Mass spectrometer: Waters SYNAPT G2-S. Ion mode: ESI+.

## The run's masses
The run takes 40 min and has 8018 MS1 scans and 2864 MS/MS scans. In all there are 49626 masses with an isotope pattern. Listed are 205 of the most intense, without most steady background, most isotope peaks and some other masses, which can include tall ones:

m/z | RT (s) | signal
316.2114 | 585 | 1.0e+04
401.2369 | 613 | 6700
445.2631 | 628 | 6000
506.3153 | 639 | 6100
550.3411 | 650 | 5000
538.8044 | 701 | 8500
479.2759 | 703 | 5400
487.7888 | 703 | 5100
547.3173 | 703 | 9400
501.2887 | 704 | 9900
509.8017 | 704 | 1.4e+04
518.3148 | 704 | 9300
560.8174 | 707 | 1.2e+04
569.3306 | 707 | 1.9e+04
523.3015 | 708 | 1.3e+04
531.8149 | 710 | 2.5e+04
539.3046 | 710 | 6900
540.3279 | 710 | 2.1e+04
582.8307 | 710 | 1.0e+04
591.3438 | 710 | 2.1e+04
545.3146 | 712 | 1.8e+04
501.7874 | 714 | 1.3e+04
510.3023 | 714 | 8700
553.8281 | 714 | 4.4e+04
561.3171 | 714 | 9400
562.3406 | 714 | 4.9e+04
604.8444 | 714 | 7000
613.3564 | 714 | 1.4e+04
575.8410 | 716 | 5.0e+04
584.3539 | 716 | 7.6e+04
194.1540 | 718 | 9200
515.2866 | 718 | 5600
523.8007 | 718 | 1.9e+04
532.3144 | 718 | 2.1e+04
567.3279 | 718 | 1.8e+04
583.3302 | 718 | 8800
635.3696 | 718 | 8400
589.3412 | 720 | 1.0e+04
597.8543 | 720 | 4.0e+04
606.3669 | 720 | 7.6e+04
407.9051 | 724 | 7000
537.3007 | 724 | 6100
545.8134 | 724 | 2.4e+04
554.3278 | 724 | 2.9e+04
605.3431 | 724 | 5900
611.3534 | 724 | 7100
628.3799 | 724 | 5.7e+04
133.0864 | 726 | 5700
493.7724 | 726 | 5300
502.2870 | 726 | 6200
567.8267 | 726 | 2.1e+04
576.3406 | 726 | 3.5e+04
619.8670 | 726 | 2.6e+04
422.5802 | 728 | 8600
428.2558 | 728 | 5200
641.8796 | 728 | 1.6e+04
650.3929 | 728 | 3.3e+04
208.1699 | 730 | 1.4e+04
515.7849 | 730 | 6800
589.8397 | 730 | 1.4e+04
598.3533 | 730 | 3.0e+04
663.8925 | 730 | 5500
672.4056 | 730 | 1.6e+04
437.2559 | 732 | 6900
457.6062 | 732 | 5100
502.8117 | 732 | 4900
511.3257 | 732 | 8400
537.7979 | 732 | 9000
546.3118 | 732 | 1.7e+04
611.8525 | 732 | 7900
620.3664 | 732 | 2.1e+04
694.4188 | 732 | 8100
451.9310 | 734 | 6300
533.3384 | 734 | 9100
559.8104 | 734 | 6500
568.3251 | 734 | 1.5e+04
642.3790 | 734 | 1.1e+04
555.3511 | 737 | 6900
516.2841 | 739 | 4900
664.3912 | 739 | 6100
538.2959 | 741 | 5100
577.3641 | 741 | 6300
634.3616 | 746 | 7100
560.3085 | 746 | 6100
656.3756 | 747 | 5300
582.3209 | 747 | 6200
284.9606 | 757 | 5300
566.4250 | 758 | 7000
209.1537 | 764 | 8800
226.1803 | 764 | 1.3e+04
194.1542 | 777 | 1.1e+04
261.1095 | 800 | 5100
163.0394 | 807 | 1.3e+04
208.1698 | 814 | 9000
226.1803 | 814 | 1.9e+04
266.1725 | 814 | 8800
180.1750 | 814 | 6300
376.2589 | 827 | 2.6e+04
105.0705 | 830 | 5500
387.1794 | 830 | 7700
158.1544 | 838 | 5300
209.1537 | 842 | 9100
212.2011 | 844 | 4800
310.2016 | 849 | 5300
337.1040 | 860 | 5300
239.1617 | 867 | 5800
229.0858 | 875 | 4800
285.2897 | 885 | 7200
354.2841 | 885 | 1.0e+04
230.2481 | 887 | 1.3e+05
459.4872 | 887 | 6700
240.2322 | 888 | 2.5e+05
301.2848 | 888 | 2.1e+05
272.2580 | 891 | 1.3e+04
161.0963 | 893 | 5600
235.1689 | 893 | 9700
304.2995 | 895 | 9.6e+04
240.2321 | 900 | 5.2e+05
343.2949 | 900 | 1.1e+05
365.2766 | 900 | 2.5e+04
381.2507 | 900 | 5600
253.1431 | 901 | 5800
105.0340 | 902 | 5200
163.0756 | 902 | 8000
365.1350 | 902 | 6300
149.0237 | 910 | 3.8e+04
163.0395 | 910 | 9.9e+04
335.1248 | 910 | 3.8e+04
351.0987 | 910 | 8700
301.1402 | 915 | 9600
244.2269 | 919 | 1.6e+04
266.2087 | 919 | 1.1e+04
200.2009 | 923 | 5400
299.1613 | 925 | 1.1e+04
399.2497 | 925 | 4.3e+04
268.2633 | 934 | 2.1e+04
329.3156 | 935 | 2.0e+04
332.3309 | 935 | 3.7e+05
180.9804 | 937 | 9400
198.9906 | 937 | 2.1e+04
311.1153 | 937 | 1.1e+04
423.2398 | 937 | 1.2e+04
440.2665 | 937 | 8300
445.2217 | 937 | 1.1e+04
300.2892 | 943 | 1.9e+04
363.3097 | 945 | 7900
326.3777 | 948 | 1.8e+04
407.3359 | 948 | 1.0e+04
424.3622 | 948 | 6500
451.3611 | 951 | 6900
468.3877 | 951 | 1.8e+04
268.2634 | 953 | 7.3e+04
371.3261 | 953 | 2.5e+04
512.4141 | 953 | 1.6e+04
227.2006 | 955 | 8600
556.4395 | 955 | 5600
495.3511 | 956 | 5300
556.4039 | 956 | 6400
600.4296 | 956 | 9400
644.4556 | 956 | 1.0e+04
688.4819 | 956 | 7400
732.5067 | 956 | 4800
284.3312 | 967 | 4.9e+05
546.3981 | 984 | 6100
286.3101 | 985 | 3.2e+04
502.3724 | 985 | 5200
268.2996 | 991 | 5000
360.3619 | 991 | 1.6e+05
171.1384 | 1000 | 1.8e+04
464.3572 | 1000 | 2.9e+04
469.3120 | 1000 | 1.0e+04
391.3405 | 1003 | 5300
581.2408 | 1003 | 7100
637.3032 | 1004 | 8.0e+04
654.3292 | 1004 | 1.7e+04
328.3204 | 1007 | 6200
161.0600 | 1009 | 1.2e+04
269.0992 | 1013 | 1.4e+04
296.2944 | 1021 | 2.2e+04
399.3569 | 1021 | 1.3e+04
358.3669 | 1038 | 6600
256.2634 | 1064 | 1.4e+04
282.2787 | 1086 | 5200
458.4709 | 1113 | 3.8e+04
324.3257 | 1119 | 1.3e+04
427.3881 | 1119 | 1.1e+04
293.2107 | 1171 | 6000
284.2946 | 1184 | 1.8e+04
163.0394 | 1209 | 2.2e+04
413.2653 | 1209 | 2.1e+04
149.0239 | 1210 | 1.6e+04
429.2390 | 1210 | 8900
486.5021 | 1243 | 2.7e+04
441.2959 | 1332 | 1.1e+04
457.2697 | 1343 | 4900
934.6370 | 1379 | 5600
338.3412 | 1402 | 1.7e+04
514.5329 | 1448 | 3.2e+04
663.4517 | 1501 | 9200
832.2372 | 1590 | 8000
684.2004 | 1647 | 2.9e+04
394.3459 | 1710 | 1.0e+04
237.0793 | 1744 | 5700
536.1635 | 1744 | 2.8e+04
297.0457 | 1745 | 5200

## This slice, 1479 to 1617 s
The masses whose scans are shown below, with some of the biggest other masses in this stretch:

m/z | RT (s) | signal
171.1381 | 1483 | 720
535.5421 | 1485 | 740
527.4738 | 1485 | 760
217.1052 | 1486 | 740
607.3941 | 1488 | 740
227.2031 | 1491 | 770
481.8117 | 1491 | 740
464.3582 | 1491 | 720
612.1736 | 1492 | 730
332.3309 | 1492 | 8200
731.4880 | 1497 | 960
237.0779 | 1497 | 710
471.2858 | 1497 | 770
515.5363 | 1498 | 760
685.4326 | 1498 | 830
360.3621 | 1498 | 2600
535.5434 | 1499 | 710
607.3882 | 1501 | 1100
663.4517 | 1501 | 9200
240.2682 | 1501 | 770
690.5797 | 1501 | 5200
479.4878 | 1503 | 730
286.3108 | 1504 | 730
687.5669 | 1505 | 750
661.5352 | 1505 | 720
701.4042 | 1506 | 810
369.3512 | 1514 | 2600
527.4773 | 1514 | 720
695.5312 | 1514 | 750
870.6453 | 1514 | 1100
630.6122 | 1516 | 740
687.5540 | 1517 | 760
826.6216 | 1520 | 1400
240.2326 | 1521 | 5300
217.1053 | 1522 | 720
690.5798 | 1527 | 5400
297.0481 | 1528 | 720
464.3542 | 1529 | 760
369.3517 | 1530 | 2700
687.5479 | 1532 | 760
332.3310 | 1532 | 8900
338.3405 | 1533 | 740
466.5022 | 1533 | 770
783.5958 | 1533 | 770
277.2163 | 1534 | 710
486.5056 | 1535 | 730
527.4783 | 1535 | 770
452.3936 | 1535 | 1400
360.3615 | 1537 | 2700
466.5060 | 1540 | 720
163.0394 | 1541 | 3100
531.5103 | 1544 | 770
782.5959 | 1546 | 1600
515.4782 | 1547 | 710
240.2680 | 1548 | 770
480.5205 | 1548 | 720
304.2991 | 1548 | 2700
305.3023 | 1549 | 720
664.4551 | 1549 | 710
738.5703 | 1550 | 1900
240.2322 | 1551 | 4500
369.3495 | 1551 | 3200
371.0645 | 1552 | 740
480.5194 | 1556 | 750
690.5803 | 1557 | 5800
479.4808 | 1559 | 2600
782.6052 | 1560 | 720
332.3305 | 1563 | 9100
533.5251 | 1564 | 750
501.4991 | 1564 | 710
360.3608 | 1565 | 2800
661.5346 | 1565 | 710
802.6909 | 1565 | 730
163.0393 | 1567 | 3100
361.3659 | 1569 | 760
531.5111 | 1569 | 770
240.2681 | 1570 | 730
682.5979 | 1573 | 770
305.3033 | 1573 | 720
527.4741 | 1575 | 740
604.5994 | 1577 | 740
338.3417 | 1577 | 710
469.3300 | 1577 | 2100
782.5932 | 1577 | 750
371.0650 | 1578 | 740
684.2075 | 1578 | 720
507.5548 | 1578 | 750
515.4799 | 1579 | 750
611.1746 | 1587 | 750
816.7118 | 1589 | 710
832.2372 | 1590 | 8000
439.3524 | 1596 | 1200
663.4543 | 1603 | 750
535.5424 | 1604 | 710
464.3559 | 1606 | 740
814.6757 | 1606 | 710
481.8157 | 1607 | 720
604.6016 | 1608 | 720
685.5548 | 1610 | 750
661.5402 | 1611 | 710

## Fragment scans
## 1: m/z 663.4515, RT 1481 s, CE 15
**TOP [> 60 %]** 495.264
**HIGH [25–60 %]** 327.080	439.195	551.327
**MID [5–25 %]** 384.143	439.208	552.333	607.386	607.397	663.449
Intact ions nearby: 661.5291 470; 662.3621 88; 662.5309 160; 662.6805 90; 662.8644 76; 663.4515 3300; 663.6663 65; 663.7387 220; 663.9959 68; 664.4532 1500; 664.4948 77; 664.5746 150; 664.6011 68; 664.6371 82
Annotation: Tentatively Tris(2,4-di-tert-butylphenyl)phosphate, CC(C)(C)c1ccc(OP(=O)(Oc2ccc(C(C)(C)C)cc2C(C)(C)C)Oc2ccc(C(C)(C)C)cc2C(C)(C)C)c(C(C)(C)C)c1 or a related isomer (C42H63O4P, [M+H]+). Confidence 0.57. Likely class: Organic phosphoric acids and derivatives.
Chance of each structure for C42H63O4P [M+H]+: Tris(2,4-di-tert-butylphenyl)phosphate, CC(C)(C)c1ccc(OP(=O)(Oc2ccc(C(C)(C)C)cc2C(C)(C)C)Oc2ccc(C(C)(C)C)cc2C(C)(C)C)c(C(C)(C)C)c1 0.43 | tris(2,6-ditert-butylphenyl) phosphate, CC(C)(C)c1cccc(C(C)(C)C)c1OP(=O)(Oc1c(C(C)(C)C)cccc1C(C)(C)C)Oc1c(C(C)(C)C)cccc1C(C)(C)C 0.08 | tris(2,5-ditert-butylphenyl) phosphate, CC(C)(C)c1ccc(C(C)(C)C)c(OP(=O)(Oc2cc(C(C)(C)C)ccc2C(C)(C)C)Oc2cc(C(C)(C)C)ccc2C(C)(C)C)c1 0.04 | other 0.45
Peak assignments: 495.264 C30H40O4P+ (C12H24 lost) | 551.327 C34H48O4P+ (C8H16 lost) | 607.386 C38H56O4P+ (C4H8 lost) | 663.449 C42H64O4P+ precursor

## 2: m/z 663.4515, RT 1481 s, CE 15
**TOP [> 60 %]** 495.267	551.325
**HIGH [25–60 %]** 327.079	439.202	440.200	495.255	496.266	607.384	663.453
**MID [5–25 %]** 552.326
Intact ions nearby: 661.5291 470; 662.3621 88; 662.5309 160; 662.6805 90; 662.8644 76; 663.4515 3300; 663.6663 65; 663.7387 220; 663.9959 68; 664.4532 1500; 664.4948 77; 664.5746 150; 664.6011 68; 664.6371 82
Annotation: Formula C42H63O4P, ion [M+H]+. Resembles Tris(2,4-di-tert-butylphenyl)phosphate (O(c1ccc(C(C)(C)C)cc1C(C)(C)C)P(=O)(Oc1ccc(C(C)(C)C)cc1C(C)(C)C)Oc1ccc(C(C)(C)C)cc1C(C)(C)C) but not peak for peak; possibly an isomer.
Peak assignments: 439.202 C26H32O4P+ | 495.267 C30H40O4P+ (C12H24 lost) | 551.325 C34H48O4P+ (C8H16 lost) | 663.453 C42H64O4P+ precursor

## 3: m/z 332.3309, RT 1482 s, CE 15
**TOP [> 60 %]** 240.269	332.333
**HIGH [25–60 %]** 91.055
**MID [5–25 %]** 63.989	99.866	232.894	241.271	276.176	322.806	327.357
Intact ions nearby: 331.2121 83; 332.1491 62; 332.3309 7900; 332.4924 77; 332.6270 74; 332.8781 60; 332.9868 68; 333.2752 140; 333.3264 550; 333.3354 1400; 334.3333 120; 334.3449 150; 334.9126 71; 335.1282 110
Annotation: Tentatively Benzyl-dimethyl-tetradecylammonium, CCCCCCCCCCCCCC[N+](C)(C)Cc1ccccc1 or a related isomer (C23H42N, [M]+). Confidence 0.62. Likely class: Benzene and substituted derivatives.
Peak assignments: 91.055 C7H7+ | 240.269 C16H34N+ (C7H8 lost) | 332.333 C23H42N+ precursor

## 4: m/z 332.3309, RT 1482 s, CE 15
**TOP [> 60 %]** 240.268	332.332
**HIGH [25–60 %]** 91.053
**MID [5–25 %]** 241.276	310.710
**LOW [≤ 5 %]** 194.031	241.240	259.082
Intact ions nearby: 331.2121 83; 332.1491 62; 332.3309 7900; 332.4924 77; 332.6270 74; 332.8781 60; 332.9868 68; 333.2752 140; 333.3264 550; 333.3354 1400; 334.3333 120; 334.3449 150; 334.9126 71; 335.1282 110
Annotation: [M]+ of C23H42N: Benzyl-dimethyl-tetradecylammonium, CCCCCCCCCCCCCC[N+](C)(C)Cc1ccccc1, or an isomer much like it. Confidence 0.94. Likely class: Benzene and substituted derivatives.
Chance of each structure for C23H42N [M]+: Benzyl-dimethyl-tetradecylammonium, CCCCCCCCCCCCCC[N+](C)(C)Cc1ccccc1 0.48 | other 0.52
Peak assignments: 91.053 C7H7+ | 240.268 C16H34N+ (C7H8 lost) | 332.332 C23H42N+ precursor

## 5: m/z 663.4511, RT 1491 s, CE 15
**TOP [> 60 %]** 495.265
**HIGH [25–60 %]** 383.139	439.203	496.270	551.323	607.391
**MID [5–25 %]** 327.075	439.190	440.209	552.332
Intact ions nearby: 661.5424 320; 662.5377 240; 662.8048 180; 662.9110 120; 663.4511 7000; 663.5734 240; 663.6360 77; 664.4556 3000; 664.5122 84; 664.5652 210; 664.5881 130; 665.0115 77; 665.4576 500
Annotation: [M+H]+ of C42H63O4P. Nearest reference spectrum Tris(2,4-di-tert-butylphenyl)phosphate, CC(C)(C)c1ccc(OP(=O)(Oc2ccc(C(C)(C)C)cc2C(C)(C)C)Oc2ccc(C(C)(C)C)cc2C(C)(C)C)c(C(C)(C)C)c1; the fit is partial, so an isomer is as likely. Compound class: Organic acids and derivatives / Organic phosphoric acids and derivatives.
Peak assignments: 383.139 C22H24O4P+ | 439.203 C26H32O4P+ | 495.265 C30H40O4P+ (C12H24 lost) | 607.391 C38H56O4P+ (C4H8 lost)

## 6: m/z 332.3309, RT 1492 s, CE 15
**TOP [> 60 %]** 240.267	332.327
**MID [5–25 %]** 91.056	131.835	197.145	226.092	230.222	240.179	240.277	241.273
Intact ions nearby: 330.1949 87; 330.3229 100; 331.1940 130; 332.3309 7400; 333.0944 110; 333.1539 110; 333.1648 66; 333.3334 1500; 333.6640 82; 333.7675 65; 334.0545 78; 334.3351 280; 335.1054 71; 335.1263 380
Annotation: Tentatively Benzyl-dimethyl-tetradecylammonium, CCCCCCCCCCCCCC[N+](C)(C)Cc1ccccc1 or a related isomer (C23H42N, [M]+).

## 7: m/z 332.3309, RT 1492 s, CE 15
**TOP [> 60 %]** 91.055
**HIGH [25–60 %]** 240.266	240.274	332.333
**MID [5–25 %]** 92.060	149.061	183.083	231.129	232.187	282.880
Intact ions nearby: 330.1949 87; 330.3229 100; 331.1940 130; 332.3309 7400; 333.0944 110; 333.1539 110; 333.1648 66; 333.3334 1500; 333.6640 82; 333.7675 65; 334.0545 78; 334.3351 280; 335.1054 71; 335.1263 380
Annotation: Tentatively Benzyl-dimethyl-tetradecylammonium, CCCCCCCCCCCCCC[N+](C)(C)Cc1ccccc1 or a related isomer (C23H42N, [M]+). Confidence 0.62. Likely class: Benzene and substituted derivatives.
Peak assignments: 91.055 C7H7+ | 240.266 C16H34N+ (C7H8 lost) | 332.333 C23H42N+ precursor

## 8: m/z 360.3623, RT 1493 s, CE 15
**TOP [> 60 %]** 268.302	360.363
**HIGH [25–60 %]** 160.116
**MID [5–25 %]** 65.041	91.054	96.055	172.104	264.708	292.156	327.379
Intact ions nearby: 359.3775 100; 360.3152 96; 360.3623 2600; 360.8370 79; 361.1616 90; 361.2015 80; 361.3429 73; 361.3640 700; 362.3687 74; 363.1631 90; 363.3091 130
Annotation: Best ion formula, uncertain: C25H46N+. This scan alone may not settle the call. Some main peaks are unassigned, so the spectrum may be mixed.

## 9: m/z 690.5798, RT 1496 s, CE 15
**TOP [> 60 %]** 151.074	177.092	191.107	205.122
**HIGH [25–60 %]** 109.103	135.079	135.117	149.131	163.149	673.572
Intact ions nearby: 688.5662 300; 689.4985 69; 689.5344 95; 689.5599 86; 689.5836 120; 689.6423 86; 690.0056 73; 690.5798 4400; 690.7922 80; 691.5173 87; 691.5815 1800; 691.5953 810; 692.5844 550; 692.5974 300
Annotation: Small ions: 163.149 C12H19+, 135.117 C10H15+, 109.103 C8H13+. Candidate ion formulas, none certain: C46H76NO3+ 0.35.

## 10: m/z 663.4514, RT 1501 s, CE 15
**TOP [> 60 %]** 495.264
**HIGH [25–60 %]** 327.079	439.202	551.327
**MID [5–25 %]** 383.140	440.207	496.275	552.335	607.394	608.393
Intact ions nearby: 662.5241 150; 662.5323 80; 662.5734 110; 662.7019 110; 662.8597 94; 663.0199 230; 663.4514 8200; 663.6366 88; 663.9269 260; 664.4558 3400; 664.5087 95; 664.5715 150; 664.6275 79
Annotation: C42H63O4P, [M+H]+: Tris(2,4-di-tert-butylphenyl)phosphate or an isomer (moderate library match). CC(C)(C)c1ccc(OP(=O)(Oc2ccc(C(C)(C)C)cc2C(C)(C)C)Oc2ccc(C(C)(C)C)cc2C(C)(C)C)c(C(C)(C)C)c1.
Peak assignments: 383.140 C22H24O4P+ | 439.202 C26H32O4P+ | 495.264 C30H40O4P+ (C12H24 lost) | 551.327 C34H48O4P+ (C8H16 lost) | 607.394 C38H56O4P+ (C4H8 lost)

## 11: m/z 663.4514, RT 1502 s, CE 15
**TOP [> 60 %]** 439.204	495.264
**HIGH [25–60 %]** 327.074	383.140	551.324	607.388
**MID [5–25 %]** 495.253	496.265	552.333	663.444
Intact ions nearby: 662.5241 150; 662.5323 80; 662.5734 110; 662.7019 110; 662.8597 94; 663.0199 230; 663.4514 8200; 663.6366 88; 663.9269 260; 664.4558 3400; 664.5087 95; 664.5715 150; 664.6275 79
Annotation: [M+H]+ of C42H63O4P. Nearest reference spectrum Tris(2,4-di-tert-butylphenyl)phosphate, CC(C)(C)c1ccc(OP(=O)(Oc2ccc(C(C)(C)C)cc2C(C)(C)C)Oc2ccc(C(C)(C)C)cc2C(C)(C)C)c(C(C)(C)C)c1; the fit is partial, so an isomer is as likely. Class: Organic phosphoric acids and derivatives.
Peak assignments: 327.074 C18H16O4P+ | 383.140 C22H24O4P+ | 439.204 C26H32O4P+ | 495.264 C30H40O4P+ (C12H24 lost) | 551.324 C34H48O4P+ (C8H16 lost) | 607.388 C38H56O4P+ (C4H8 lost) | 663.444 C42H64O4P+ precursor

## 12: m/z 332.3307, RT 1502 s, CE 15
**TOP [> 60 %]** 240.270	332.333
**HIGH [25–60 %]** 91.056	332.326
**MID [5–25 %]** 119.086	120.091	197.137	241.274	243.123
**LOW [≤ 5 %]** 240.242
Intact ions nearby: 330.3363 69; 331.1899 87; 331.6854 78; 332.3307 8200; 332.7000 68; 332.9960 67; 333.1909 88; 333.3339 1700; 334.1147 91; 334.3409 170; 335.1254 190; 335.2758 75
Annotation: [M]+ of C23H42N: Benzyl-dimethyl-tetradecylammonium, CCCCCCCCCCCCCC[N+](C)(C)Cc1ccccc1, or an isomer much like it. Confidence 0.96. Likely class: Benzene and substituted derivatives.
Chance of each structure for C23H42N [M]+: Benzyl-dimethyl-tetradecylammonium, CCCCCCCCCCCCCC[N+](C)(C)Cc1ccccc1 0.47 | other 0.53
Peak assignments: 91.056 C7H7+ | 119.086 C9H11+ | 240.270 C16H34N+ (C7H8 lost) | 332.333 C23H42N+ precursor

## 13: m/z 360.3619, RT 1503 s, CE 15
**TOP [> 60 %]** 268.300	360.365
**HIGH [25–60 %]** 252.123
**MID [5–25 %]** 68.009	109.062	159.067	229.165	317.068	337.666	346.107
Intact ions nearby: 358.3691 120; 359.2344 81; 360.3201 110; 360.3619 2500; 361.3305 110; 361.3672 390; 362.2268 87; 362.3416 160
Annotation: Tentatively Cetalkonium, CCCCCCCCCCCCCCCC[N+](C)(C)Cc1ccccc1 or a related isomer (C25H46N, [M]+). Some main peaks are unassigned, so the spectrum may be mixed.

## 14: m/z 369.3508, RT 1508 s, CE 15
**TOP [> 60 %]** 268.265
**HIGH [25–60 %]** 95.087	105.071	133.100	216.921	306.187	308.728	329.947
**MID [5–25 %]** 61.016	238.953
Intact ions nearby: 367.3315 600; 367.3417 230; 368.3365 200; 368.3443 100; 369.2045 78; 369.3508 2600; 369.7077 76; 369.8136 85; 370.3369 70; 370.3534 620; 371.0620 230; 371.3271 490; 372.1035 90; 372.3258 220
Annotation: Not annotated.

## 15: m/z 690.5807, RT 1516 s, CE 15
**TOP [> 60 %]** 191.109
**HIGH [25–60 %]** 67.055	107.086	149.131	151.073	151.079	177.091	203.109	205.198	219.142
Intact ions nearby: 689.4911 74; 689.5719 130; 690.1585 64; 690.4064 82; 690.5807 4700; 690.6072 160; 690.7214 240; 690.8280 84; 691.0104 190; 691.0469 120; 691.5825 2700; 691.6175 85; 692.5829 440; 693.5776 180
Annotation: Small ions: 107.086 C8H11+, 67.055 C5H7+.

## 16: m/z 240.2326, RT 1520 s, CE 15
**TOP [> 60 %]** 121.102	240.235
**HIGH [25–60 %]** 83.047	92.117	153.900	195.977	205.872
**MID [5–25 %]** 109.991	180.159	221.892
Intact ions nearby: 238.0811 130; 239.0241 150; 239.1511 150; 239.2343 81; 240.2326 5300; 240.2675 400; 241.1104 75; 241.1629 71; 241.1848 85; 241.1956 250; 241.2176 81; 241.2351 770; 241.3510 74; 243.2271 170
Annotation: Unassigned.

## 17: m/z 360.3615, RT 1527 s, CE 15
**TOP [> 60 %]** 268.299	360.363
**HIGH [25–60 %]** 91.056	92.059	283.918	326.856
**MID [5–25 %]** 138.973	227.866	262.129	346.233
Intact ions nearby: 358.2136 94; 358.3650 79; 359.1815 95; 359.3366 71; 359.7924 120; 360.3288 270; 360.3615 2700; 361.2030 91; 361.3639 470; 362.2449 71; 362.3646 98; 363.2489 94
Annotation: Tentatively Cetalkonium, CCCCCCCCCCCCCCCC[N+](C)(C)Cc1ccccc1 or a related isomer (C25H46N, [M]+). Some main peaks are unassigned, so the spectrum may be mixed.

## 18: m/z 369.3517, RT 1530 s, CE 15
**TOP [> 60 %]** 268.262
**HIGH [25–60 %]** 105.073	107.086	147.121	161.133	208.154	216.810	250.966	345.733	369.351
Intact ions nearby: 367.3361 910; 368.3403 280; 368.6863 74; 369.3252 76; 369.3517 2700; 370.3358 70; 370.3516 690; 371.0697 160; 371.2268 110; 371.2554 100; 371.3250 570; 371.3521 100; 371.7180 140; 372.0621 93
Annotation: Best ion formula, uncertain: C27H45+. The call may need more than this one scan. Some main peaks are unassigned, so the spectrum may be mixed.

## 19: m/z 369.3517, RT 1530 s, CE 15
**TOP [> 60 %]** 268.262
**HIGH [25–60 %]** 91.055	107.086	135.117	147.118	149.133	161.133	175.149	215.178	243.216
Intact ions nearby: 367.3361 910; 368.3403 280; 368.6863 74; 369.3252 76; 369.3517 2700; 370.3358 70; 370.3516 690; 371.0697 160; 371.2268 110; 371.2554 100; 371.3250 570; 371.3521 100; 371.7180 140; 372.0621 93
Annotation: Small ions: 149.133 C11H17+, 107.086 C8H11+.

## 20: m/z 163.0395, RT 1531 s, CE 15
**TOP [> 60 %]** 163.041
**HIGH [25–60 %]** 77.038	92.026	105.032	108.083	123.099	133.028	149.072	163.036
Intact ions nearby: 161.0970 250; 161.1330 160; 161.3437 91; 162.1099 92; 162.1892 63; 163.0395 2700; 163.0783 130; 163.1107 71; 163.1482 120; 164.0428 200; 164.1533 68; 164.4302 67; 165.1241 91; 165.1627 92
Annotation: Ion C9H7O3+, likely [M+H]+ of C9H6O3; structure open. Confidence 0.88.
Chance of each structure for C9H6O3 [M+H]+: 3-hydroxycumarine, O=c1oc2ccccc2cc1O 0.26 | other 0.74
Peak assignments: 77.038 C6H5+ (C3H2O3 lost) | 105.032 C7H5O+ (C2H2O2 lost) | 133.028 C8H5O2+ (CH2O lost) | 163.036 C9H7O3+ precursor

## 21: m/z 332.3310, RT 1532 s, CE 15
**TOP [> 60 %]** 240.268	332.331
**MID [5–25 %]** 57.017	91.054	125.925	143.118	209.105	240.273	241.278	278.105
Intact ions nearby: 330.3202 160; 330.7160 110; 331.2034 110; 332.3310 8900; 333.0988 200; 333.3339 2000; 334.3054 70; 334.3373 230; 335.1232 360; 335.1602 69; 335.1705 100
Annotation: Tentatively Benzyl-dimethyl-tetradecylammonium, CCCCCCCCCCCCCC[N+](C)(C)Cc1ccccc1 or a related isomer (C23H42N, [M]+).

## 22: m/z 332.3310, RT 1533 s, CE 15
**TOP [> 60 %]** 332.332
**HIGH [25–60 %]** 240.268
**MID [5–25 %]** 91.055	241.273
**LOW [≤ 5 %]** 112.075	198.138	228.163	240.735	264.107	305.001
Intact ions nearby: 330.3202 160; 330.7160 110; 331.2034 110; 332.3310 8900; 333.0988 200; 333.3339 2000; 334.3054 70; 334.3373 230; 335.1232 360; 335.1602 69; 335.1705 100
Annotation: Tentatively Benzyl-dimethyl-tetradecylammonium, CCCCCCCCCCCCCC[N+](C)(C)Cc1ccccc1 or a related isomer (C23H42N, [M]+). This scan alone may not settle the call. Confidence 0.58.
Peak assignments: 91.055 C7H7+ | 240.268 C16H34N+ (C7H8 lost) | 332.332 C23H42N+ precursor

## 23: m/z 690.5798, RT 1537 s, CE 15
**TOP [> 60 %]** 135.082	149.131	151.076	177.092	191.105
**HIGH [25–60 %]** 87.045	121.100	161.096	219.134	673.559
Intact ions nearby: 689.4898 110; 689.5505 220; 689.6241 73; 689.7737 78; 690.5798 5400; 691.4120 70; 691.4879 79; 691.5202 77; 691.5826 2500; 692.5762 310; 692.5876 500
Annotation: Small ions: 87.045 C4H7O2+.

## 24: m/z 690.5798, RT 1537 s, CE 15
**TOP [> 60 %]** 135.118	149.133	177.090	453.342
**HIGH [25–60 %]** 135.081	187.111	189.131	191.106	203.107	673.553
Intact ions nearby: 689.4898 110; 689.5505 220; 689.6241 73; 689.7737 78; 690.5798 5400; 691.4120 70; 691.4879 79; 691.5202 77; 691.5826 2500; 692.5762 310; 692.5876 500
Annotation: Losses from the precursor: NH3 to 673.553. Small ions: 149.133 C11H17+, 135.118 C10H15+.

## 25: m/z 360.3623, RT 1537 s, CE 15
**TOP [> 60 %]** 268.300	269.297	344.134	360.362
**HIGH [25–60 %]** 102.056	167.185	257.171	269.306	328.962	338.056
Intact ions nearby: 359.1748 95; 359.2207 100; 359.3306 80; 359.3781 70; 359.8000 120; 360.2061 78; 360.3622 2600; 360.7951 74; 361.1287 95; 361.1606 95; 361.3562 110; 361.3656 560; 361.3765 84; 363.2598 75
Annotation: Best ion formula, uncertain: C25H46N+. This scan alone may not settle the call. Some main peaks are unassigned, so the spectrum may be mixed.

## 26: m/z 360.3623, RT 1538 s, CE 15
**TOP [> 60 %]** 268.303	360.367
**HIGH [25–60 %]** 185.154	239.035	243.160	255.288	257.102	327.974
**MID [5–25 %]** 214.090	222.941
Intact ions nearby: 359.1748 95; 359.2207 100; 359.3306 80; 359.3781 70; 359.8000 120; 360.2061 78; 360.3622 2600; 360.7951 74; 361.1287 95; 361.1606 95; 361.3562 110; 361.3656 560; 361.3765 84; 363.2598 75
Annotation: Best ion formula, uncertain: C25H46N+. Some main peaks are unassigned, so the spectrum may be mixed.

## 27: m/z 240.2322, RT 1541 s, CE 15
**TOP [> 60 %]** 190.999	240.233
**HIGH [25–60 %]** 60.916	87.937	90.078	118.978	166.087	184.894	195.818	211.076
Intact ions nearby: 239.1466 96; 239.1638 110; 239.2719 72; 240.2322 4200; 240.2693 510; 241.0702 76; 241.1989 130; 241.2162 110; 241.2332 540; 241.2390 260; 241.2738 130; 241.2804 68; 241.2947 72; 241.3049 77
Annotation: Unknown.

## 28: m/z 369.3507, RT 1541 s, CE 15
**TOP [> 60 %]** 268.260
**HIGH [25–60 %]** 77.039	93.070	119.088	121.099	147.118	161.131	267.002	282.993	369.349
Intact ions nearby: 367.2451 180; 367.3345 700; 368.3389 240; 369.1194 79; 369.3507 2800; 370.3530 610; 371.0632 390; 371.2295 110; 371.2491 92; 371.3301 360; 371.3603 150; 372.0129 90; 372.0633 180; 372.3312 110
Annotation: Best ion formula, uncertain: C27H45+. The call may need more than this one scan. Some main peaks are unassigned, so the spectrum may be mixed.

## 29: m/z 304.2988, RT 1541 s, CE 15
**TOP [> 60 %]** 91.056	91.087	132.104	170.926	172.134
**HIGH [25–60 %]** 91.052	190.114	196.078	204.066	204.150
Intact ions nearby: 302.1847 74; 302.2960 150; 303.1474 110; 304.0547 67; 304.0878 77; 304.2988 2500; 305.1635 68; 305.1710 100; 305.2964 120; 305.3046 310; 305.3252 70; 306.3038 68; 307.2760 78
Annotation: Best ion formula, uncertain: C21H38N+. The call may need more than this one scan. Some main peaks are unassigned, so the spectrum may be mixed.

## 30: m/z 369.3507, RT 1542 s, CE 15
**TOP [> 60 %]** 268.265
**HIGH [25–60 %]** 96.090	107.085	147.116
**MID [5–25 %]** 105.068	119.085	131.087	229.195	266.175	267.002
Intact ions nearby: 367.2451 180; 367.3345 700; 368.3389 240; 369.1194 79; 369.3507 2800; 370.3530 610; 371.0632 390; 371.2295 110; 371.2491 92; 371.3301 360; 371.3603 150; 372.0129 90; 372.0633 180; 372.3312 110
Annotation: Best ion formula, uncertain: C27H45+. The call may need more than this one scan. Some main peaks are unassigned, so the spectrum may be mixed.

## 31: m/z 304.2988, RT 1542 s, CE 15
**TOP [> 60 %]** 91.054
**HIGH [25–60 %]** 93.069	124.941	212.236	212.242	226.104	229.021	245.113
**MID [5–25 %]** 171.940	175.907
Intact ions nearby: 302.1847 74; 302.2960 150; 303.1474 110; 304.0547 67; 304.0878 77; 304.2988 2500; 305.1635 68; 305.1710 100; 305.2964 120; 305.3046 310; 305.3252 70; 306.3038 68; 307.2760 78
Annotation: Best ion formula, uncertain: C21H38N+. Some main peaks are unassigned, so the spectrum may be mixed.

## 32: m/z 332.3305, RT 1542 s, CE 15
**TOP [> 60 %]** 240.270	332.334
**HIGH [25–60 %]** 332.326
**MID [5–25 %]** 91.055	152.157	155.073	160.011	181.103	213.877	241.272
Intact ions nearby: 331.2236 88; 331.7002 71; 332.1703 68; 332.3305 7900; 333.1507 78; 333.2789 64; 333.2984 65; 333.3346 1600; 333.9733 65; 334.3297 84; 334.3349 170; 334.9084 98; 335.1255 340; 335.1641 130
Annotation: Tentatively Benzyl-dimethyl-tetradecylammonium, CCCCCCCCCCCCCC[N+](C)(C)Cc1ccccc1 or a related isomer (C23H42N, [M]+). Confidence 0.62. Likely class: Benzene and substituted derivatives.
Peak assignments: 91.055 C7H7+ | 240.270 C16H34N+ (C7H8 lost) | 332.326 C23H42N+ precursor

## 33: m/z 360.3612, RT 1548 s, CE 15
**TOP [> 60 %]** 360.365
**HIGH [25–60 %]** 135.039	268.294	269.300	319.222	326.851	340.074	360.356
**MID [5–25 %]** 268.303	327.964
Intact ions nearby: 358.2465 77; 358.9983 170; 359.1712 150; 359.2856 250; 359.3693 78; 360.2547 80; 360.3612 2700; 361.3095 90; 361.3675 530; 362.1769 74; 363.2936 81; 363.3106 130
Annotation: Best ion formula, uncertain: C25H46N+. Some main peaks are unassigned, so the spectrum may be mixed.

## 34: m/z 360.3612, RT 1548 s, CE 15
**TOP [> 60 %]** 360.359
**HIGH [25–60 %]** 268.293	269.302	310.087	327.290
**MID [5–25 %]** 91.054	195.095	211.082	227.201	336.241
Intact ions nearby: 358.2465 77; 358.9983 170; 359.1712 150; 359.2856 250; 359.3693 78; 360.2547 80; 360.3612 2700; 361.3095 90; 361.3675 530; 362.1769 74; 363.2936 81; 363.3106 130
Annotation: Best ion formula, uncertain: C25H46N+. This scan alone may not settle the call. Some main peaks are unassigned, so the spectrum may be mixed.

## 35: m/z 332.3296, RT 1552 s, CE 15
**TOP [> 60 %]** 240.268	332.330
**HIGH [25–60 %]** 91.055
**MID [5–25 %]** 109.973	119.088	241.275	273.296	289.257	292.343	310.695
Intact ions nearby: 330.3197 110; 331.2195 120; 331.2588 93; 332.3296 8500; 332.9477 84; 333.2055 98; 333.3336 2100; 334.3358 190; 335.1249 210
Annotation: Tentatively Benzyl-dimethyl-tetradecylammonium, CCCCCCCCCCCCCC[N+](C)(C)Cc1ccccc1 or a related isomer (C23H42N, [M]+). Confidence 0.62. Likely class: Benzene and substituted derivatives.
Peak assignments: 91.055 C7H7+ | 240.268 C16H34N+ (C7H8 lost) | 332.330 C23H42N+ precursor

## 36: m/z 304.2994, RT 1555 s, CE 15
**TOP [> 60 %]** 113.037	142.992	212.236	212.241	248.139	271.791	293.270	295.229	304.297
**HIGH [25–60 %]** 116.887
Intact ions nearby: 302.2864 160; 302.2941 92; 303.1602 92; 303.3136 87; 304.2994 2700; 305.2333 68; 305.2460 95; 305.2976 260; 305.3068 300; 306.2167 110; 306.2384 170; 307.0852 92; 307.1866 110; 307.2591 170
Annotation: Best ion formula, uncertain: C21H38N+. The call may need more than this one scan. Some main peaks are unassigned, so the spectrum may be mixed.

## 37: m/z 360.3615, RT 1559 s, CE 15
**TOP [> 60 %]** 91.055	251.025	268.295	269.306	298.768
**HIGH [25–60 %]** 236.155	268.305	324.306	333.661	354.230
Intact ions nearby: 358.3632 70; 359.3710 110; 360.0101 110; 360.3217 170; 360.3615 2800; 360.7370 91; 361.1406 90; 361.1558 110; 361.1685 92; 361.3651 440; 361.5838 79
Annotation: Best ion formula, uncertain: C25H46N+. The call may need more than this one scan. Some main peaks are unassigned, so the spectrum may be mixed.

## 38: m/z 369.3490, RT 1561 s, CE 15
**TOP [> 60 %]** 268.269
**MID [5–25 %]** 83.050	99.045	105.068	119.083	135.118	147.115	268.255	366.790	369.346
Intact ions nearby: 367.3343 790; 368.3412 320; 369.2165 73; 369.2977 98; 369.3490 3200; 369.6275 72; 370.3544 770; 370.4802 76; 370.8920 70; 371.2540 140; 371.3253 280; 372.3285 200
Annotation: Small ions: 135.118 C10H15+, 99.045 C5H7O2+.

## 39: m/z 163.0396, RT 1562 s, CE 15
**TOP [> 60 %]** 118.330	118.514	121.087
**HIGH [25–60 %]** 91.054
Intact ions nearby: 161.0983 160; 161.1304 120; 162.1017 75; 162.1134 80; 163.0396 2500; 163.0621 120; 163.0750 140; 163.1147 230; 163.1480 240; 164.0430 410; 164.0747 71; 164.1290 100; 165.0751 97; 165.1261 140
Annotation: Best ion formula, uncertain: C9H7O3+. This scan alone may not settle the call. Some main peaks are unassigned, so the spectrum may be mixed.

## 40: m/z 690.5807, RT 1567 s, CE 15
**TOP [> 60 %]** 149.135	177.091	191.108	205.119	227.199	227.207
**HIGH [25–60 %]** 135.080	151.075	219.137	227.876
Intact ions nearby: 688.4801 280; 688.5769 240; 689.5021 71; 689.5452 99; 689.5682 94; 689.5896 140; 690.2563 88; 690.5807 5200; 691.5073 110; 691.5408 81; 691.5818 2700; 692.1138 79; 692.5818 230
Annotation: Not annotated.

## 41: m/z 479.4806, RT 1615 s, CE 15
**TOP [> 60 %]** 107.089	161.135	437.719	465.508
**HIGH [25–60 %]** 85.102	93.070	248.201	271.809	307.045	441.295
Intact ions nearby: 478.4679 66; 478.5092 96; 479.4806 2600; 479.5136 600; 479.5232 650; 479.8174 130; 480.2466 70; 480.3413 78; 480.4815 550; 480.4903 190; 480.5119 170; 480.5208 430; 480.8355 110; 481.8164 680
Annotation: Small ions: 85.102 C6H13+.

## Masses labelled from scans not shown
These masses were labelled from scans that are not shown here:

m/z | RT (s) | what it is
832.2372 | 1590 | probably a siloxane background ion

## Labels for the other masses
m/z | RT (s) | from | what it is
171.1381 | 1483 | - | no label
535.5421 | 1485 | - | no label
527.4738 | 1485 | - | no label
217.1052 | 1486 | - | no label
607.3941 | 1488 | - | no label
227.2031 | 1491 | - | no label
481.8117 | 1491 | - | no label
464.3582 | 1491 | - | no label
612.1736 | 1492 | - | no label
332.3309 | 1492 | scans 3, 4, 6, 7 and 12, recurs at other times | Benzyl-dimethyl-tetradecylammonium or an isomer, C23H42N [M]+, usually a lab contaminant (perhaps background, or a peak's tail)
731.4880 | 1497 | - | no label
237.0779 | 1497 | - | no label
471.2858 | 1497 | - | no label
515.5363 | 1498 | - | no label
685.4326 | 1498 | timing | probably [M+Na]+ of the molecule that gives 663.4517 (tentatively Tris(2,4-di-tert-butylphenyl)phosphate or an isomer), usually a lab contaminant
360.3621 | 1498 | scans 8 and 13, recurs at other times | tentatively Cetalkonium or an isomer, C25H46N [M]+ (the spectrum may be mixed), usually a lab contaminant (perhaps background, or a peak's tail)
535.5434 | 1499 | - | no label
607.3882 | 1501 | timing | probably an in-source fragment of the molecule that gives 663.4517 (tentatively Tris(2,4-di-tert-butylphenyl)phosphate or an isomer), usually a lab contaminant
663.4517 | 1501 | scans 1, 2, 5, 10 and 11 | tentatively Tris(2,4-di-tert-butylphenyl)phosphate or an isomer, C42H63O4P [M+H]+, usually a lab contaminant
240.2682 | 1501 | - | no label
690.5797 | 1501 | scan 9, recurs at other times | no label (perhaps background, or a peak's tail)
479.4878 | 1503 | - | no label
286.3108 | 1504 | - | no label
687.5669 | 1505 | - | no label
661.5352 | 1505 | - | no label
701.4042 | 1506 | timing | probably [M+K]+ of the molecule that gives 663.4517 (tentatively Tris(2,4-di-tert-butylphenyl)phosphate or an isomer), usually a lab contaminant
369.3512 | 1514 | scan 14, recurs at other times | no label (perhaps background, or a peak's tail)
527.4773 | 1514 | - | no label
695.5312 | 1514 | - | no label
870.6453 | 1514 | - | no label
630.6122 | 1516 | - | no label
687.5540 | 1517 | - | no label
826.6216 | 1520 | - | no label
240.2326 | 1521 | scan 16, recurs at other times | no label (perhaps background, or a peak's tail)
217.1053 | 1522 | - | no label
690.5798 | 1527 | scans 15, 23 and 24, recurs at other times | no label (perhaps background, or a peak's tail)
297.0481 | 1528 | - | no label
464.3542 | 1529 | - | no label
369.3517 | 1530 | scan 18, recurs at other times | tentatively C27H45+ (the spectrum may be mixed) (perhaps background, or a peak's tail)
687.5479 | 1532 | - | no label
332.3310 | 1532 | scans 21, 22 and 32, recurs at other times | tentatively Benzyl-dimethyl-tetradecylammonium or an isomer, C23H42N [M]+, usually a lab contaminant (perhaps background, or a peak's tail)
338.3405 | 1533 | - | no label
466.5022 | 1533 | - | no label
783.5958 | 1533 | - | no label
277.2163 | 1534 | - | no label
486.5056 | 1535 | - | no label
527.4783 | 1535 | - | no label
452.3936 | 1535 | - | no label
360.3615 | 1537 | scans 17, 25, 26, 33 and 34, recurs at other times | tentatively Cetalkonium or an isomer, C25H46N [M]+ (the spectrum may be mixed), usually a lab contaminant (perhaps background, or a peak's tail)
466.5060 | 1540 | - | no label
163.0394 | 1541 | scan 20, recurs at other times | probably C9H6O3 [M+H]+ (perhaps background, or a peak's tail)
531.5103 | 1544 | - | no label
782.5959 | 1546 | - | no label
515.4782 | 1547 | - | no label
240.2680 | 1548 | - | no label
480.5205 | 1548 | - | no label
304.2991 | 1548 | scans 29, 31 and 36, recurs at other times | tentatively C21H38N+ (the spectrum may be mixed) (perhaps background, or a peak's tail)
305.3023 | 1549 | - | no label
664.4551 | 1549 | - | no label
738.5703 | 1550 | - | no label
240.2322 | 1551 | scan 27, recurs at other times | no label (perhaps background, or a peak's tail)
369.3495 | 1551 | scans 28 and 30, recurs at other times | tentatively C27H45+ (the spectrum may be mixed) (perhaps background, or a peak's tail)
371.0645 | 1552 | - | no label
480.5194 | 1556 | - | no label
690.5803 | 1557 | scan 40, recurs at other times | no label (perhaps background, or a peak's tail)
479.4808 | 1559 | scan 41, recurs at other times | no label (perhaps background, or a peak's tail)
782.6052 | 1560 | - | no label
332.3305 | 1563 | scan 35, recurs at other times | tentatively Benzyl-dimethyl-tetradecylammonium or an isomer, C23H42N [M]+, usually a lab contaminant (perhaps background, or a peak's tail)
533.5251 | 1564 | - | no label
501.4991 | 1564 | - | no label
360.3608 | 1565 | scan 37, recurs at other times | tentatively C25H46N+ (the spectrum may be mixed) (perhaps background, or a peak's tail)
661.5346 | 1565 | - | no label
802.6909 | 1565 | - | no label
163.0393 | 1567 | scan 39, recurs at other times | tentatively C9H7O3+ (the spectrum may be mixed) (perhaps background, or a peak's tail)
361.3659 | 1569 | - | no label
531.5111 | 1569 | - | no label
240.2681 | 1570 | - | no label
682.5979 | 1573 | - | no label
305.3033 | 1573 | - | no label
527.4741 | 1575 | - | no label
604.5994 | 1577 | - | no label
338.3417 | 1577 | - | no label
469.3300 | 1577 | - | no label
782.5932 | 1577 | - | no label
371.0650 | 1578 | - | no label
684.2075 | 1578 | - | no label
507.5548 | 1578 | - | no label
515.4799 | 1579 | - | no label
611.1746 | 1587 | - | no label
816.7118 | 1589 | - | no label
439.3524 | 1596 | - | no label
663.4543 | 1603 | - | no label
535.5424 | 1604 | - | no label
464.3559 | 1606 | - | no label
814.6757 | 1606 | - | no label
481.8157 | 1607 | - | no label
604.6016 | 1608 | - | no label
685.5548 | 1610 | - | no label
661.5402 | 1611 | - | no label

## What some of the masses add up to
- At 1501 s, 4 masses probably come from one molecule, tentatively Tris(2,4-di-tert-butylphenyl)phosphate or an isomer (C42H63O4P), usually a lab contaminant: 663.4517 [M+H]+, 685.4326 [M+Na]+, 701.4042 [M+K]+ and 607.3882 fragment.